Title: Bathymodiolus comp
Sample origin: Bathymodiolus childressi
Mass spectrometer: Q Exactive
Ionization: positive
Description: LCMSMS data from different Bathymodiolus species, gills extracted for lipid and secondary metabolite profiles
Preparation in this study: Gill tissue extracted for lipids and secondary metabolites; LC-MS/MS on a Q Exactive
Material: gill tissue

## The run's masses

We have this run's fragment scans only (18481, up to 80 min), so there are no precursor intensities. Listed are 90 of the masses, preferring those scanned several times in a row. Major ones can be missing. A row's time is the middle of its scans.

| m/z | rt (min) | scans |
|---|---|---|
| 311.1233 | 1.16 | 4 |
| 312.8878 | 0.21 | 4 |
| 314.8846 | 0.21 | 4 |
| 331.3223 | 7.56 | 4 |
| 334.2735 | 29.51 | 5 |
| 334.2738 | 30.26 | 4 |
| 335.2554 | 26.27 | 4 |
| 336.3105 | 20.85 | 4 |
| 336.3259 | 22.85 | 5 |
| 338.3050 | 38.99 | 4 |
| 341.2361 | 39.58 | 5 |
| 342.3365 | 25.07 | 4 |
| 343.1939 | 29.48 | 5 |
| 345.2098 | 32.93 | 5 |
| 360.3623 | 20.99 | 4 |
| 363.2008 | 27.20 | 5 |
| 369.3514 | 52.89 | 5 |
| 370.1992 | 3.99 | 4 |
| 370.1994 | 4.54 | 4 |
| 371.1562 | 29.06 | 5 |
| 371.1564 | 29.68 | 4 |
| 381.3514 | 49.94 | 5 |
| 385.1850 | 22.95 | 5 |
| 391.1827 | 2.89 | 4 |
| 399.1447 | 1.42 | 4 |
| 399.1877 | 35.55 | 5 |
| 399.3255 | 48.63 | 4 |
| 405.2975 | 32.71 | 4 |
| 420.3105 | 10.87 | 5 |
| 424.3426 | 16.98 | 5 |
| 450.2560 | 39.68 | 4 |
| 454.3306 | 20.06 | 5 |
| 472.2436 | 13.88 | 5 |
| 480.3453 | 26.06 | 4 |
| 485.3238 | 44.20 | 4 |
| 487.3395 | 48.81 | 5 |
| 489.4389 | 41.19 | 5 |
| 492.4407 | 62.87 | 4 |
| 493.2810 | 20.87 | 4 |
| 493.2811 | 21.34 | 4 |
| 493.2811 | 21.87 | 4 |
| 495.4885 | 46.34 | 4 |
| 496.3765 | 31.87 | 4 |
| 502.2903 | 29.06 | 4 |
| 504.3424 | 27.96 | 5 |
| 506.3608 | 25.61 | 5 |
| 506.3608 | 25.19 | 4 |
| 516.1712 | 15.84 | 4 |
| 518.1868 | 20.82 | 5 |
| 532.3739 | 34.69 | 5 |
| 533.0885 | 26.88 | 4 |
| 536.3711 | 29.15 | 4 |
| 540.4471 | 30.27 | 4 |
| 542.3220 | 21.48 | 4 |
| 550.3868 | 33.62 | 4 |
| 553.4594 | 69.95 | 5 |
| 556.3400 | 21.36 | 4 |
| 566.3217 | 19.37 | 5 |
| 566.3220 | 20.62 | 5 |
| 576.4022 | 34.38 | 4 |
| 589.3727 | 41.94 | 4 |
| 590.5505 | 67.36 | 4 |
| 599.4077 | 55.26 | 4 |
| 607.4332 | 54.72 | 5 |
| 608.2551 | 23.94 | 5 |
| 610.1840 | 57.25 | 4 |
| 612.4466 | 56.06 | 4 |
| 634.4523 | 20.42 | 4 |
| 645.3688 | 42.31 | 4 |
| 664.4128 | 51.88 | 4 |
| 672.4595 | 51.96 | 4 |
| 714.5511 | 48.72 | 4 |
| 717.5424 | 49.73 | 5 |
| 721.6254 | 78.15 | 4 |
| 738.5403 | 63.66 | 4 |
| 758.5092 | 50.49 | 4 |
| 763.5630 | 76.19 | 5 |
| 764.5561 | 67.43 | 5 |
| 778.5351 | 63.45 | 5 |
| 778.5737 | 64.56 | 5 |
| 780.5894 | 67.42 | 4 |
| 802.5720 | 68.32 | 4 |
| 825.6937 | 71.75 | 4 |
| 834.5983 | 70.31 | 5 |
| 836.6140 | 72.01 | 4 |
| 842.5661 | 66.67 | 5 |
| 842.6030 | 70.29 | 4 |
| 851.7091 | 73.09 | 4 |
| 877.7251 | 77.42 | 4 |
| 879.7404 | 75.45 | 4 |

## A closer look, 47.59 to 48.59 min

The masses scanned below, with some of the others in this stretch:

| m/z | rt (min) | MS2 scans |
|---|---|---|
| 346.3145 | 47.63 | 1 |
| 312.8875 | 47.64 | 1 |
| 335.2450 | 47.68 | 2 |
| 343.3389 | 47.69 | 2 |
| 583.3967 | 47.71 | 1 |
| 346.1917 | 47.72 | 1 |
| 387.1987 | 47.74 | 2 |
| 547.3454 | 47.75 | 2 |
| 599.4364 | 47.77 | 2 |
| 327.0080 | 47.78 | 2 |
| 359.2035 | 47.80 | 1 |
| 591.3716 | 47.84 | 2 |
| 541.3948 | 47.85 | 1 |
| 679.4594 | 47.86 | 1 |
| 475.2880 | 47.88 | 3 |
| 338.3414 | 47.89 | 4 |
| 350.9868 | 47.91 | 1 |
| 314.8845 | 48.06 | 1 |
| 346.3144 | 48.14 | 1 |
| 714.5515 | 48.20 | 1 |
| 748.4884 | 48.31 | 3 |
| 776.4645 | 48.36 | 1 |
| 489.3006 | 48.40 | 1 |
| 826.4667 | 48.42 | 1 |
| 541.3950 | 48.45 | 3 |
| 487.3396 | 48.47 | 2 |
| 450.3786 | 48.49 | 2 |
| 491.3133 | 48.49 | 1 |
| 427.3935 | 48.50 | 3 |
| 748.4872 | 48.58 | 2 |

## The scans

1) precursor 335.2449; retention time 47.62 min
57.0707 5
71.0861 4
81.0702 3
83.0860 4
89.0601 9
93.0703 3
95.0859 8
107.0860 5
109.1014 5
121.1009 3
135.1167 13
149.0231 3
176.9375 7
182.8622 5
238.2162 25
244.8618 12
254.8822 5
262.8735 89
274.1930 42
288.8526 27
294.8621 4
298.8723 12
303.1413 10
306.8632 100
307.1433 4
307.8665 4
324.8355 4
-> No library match. No formula scored well. By mass alone: 107.0860 C8H11+, 95.0859 C7H11+, 89.0601 C4H9O2+.

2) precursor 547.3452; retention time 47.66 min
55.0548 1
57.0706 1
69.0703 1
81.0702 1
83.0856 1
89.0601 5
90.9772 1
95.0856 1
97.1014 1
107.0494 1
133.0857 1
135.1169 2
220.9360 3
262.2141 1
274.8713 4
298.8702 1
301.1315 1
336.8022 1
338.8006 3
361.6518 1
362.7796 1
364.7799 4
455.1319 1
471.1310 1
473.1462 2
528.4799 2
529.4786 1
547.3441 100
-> Best ion formula, uncertain: C26H52NaO10+. Another ion of the same compound would help confirm this.

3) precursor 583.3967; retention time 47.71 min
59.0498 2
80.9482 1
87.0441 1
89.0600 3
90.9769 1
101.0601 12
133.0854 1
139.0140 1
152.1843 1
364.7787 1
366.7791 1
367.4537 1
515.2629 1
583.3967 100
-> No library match. Candidate ion formulas, none certain: C32H51N6O4+, score 0.09. By mass alone: 139.0140 C5H3N2O3+, 101.0601 C5H9O2+, 89.0600 C4H9O2+, 87.0441 C4H7O2+, 59.0498 C3H7O+.

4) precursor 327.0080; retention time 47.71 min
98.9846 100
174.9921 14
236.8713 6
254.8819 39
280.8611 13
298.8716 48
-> Best ion formula, uncertain: C9H19Cl3O4P+. Class: Organic phosphoric acids and derivatives.
Possible structures for C9H18Cl3O4P [M+H]+ (probability): Tris(1-chloro-2-propyl)phosphate, CC(CCl)OP(=O)(OC(C)CCl)OC(C)CCl, p=22%; other, p=78%

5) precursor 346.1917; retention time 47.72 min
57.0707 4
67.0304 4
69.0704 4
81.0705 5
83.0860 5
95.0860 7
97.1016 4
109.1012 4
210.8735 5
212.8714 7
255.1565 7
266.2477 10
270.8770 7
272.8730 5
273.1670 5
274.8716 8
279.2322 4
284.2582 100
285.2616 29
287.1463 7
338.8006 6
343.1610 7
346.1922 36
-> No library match. No formula scored well. By mass alone: 95.0860 C7H11+, 83.0860 C6H11+, 81.0705 C6H9+.

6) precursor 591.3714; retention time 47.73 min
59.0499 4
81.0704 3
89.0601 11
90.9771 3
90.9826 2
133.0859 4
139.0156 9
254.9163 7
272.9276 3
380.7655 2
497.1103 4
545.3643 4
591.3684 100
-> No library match. No formula scored well. By mass alone: 89.0601 C4H9O2+, 81.0704 C6H9+, 59.0499 C3H7O+.

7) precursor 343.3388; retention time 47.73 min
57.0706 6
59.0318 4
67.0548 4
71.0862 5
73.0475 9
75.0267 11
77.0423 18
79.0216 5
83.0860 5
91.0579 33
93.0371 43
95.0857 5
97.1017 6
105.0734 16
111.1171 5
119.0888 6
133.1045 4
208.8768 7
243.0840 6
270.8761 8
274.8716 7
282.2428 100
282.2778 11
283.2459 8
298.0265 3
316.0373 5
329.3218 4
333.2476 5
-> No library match. No formula scored well. By mass alone: 111.1171 C8H15+, 97.1017 C7H13+, 57.0706 C4H9+.

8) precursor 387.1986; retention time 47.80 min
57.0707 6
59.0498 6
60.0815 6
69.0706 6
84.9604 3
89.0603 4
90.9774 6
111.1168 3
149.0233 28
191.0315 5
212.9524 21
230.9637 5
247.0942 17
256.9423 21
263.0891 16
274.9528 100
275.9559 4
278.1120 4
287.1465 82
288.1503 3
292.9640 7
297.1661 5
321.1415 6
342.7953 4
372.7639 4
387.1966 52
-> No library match. No formula scored well. By mass alone: 69.0706 C5H9+, 60.0815 C3H10N+, 59.0498 C3H7O+.

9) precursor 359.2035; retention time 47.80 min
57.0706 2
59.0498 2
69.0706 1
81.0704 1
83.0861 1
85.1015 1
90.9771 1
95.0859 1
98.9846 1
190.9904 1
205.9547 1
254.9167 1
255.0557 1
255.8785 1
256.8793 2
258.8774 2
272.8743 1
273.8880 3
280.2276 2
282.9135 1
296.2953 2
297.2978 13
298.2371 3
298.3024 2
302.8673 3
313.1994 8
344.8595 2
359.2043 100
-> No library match. No formula scored well. Neutral losses: CH2O2 to 313.1994. By mass alone: 95.0859 C7H11+, 85.1015 C6H13+, 83.0861 C6H11+, 81.0704 C6H9+, 69.0706 C5H9+, 59.0498 C3H7O+, 57.0706 C4H9+.

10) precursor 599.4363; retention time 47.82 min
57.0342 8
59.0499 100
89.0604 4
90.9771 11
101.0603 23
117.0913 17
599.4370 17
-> Tentatively CC(O)COC(C)COC(C)COC(C)COC(C)COCC(C)OCC(C)OCC(C)OCC(C)OCC(C)O or a related isomer (C30H62O11, [M+H]+). Class: Organooxygen compounds.
Peaks: 599.4370 C30H63O11+ precursor; 117.0913 C6H13O2+; 101.0603 C5H9O2+; 89.0604 C4H9O2+; 59.0499 C3H7O+; 57.0342 C3H5O+

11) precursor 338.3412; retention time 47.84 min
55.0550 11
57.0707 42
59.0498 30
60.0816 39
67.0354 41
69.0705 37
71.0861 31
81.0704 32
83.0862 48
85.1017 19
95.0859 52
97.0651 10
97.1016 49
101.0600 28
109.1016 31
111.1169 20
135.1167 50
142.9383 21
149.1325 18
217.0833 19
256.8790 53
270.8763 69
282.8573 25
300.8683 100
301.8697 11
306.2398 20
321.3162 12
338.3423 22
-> The ion is C22H44NO+.
Peaks: 338.3423 C22H44NO+ precursor; 321.3162 C22H41O+ loss of NH3; 149.1325 C11H17+; 135.1167 C10H15+; 111.1169 C8H15+; 109.1016 C8H13+; 97.1016 C7H13+; 97.0651 C6H9O+; 95.0859 C7H11+; 85.1017 C6H13+; 83.0862 C6H11+; 81.0704 C6H9+; 71.0861 C5H11+; 69.0705 C5H9+; 60.0816 C3H10N+; 59.0498 C3H7O+; 57.0707 C4H9+; 55.0550 C4H7+

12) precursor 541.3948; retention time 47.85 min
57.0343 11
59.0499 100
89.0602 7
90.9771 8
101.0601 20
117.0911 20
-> [M+H]+ of C27H56O10; best candidate, uncertain: PPG (9), CC(O)COC(C)COC(C)COC(C)COC(C)COC(C)COC(C)COC(C)COC(C)CO. Class: Organooxygen compounds.
Possible structures for C27H56O10 [M+H]+ (probability): PPG (9), CC(O)COC(C)COC(C)COC(C)COC(C)COC(C)COC(C)COC(C)COC(C)CO, p=63%; other, p=37%
Peaks: 117.0911 C6H13O2+; 101.0601 C5H9O2+; 89.0602 C4H9O2+; 59.0499 C3H7O+; 57.0343 C3H5O+

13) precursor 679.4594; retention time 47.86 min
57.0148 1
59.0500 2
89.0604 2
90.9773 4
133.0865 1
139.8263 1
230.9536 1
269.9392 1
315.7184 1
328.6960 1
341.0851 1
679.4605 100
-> The ion is C33H68NaO12+. Another ion of the same compound would help confirm this.

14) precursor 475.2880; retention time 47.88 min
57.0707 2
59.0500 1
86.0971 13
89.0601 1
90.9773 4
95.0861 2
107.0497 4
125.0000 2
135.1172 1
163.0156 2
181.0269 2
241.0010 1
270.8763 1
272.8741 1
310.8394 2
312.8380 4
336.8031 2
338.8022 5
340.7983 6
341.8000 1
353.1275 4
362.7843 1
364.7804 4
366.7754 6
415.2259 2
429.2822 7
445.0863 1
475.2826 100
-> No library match. No formula scored well. By mass alone: 135.1172 C10H15+, 107.0497 C7H7O+, 95.0861 C7H11+, 89.0601 C4H9O2+, 86.0971 C5H12N+.

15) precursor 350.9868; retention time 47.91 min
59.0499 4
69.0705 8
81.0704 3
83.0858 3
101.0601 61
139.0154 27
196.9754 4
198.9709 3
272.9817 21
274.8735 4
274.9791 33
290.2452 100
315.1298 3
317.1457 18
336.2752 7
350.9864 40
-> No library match. No formula scored well. By mass alone: 101.0601 C5H9O2+, 69.0705 C5H9+.

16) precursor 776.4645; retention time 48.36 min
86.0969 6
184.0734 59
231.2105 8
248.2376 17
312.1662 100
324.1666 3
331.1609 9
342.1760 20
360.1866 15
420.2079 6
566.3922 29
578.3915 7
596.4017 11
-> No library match. No formula scored well. Neutral losses: C6H12O6 to 596.4017. By mass alone: 86.0969 C5H12N+.

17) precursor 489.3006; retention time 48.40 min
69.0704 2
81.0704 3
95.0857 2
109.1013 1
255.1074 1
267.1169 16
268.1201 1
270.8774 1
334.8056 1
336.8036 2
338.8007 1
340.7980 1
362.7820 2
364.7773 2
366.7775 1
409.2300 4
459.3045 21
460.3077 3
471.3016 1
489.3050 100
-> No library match. No formula scored well. By mass alone: 95.0857 C7H11+, 81.0704 C6H9+, 69.0704 C5H9+.

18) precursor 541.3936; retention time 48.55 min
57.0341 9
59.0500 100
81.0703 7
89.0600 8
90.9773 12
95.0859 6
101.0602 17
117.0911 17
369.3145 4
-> [M+H]+ of C27H56O10; best candidate, uncertain: PPG (9), CC(O)COC(C)COC(C)COC(C)COC(C)COC(C)COC(C)COC(C)COC(C)CO. Class: Organooxygen compounds.
Possible structures for C27H56O10 [M+H]+ (probability): PPG (9), CC(O)COC(C)COC(C)COC(C)COC(C)COC(C)COC(C)COC(C)COC(C)CO, p=61%; other, p=39%
Peaks: 117.0911 C6H13O2+; 101.0602 C5H9O2+; 95.0859 C7H11+; 89.0600 C4H9O2+; 81.0703 C6H9+; 59.0500 C3H7O+; 57.0341 C3H5O+

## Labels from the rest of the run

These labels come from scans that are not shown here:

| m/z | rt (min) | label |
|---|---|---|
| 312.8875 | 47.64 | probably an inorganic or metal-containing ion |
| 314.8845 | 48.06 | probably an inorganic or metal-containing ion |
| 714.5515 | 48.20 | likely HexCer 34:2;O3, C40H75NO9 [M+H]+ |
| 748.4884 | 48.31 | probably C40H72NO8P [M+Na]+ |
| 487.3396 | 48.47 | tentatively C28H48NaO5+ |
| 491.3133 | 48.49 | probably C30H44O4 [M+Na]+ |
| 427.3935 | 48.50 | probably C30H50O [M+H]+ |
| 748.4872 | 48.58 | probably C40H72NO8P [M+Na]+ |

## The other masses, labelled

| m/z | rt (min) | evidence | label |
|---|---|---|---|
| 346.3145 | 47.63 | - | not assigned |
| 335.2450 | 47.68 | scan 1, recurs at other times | not assigned (perhaps background, or a peak's tail) |
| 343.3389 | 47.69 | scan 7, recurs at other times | not assigned (perhaps background, or a peak's tail) |
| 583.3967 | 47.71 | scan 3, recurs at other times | not assigned (perhaps background, or a peak's tail) |
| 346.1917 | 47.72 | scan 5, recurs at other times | not assigned (perhaps background, or a peak's tail) |
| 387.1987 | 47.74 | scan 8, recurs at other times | not assigned (perhaps background, or a peak's tail) |
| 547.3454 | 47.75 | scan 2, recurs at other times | tentatively C26H52NaO10+ (perhaps background, or a peak's tail) |
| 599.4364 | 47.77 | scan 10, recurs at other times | tentatively CC(O)COC(C)COC(C)COC(C)COC(C)COCC(C)OCC(C)OCC(C)OCC(C)OCC(C)O or an isomer, C30H62O11 [M+H]+, usually a lab contaminant (perhaps background, or a peak's tail) |
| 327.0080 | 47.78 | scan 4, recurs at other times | tentatively C9H19Cl3O4P+ (perhaps background, or a peak's tail) |
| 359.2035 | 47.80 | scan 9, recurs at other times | not assigned (perhaps background, or a peak's tail) |
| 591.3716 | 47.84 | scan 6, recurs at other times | not assigned (perhaps background, or a peak's tail) |
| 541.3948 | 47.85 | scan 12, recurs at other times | tentatively PPG (9), C27H56O10 [M+H]+, usually a lab contaminant (perhaps background, or a peak's tail) |
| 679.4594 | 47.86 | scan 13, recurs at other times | probably C33H68NaO12+ (perhaps background, or a peak's tail) |
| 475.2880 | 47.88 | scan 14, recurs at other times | not assigned (perhaps background, or a peak's tail) |
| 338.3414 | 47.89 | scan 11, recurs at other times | C22H44NO+ (perhaps background, or a peak's tail) |
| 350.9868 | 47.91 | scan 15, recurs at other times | not assigned (perhaps background, or a peak's tail) |
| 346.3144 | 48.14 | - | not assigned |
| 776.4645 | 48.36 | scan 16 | not assigned |
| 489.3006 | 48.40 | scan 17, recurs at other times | not assigned (perhaps background, or a peak's tail) |
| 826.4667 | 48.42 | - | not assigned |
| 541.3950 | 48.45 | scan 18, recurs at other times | tentatively PPG (9), C27H56O10 [M+H]+, usually a lab contaminant (perhaps background, or a peak's tail) |
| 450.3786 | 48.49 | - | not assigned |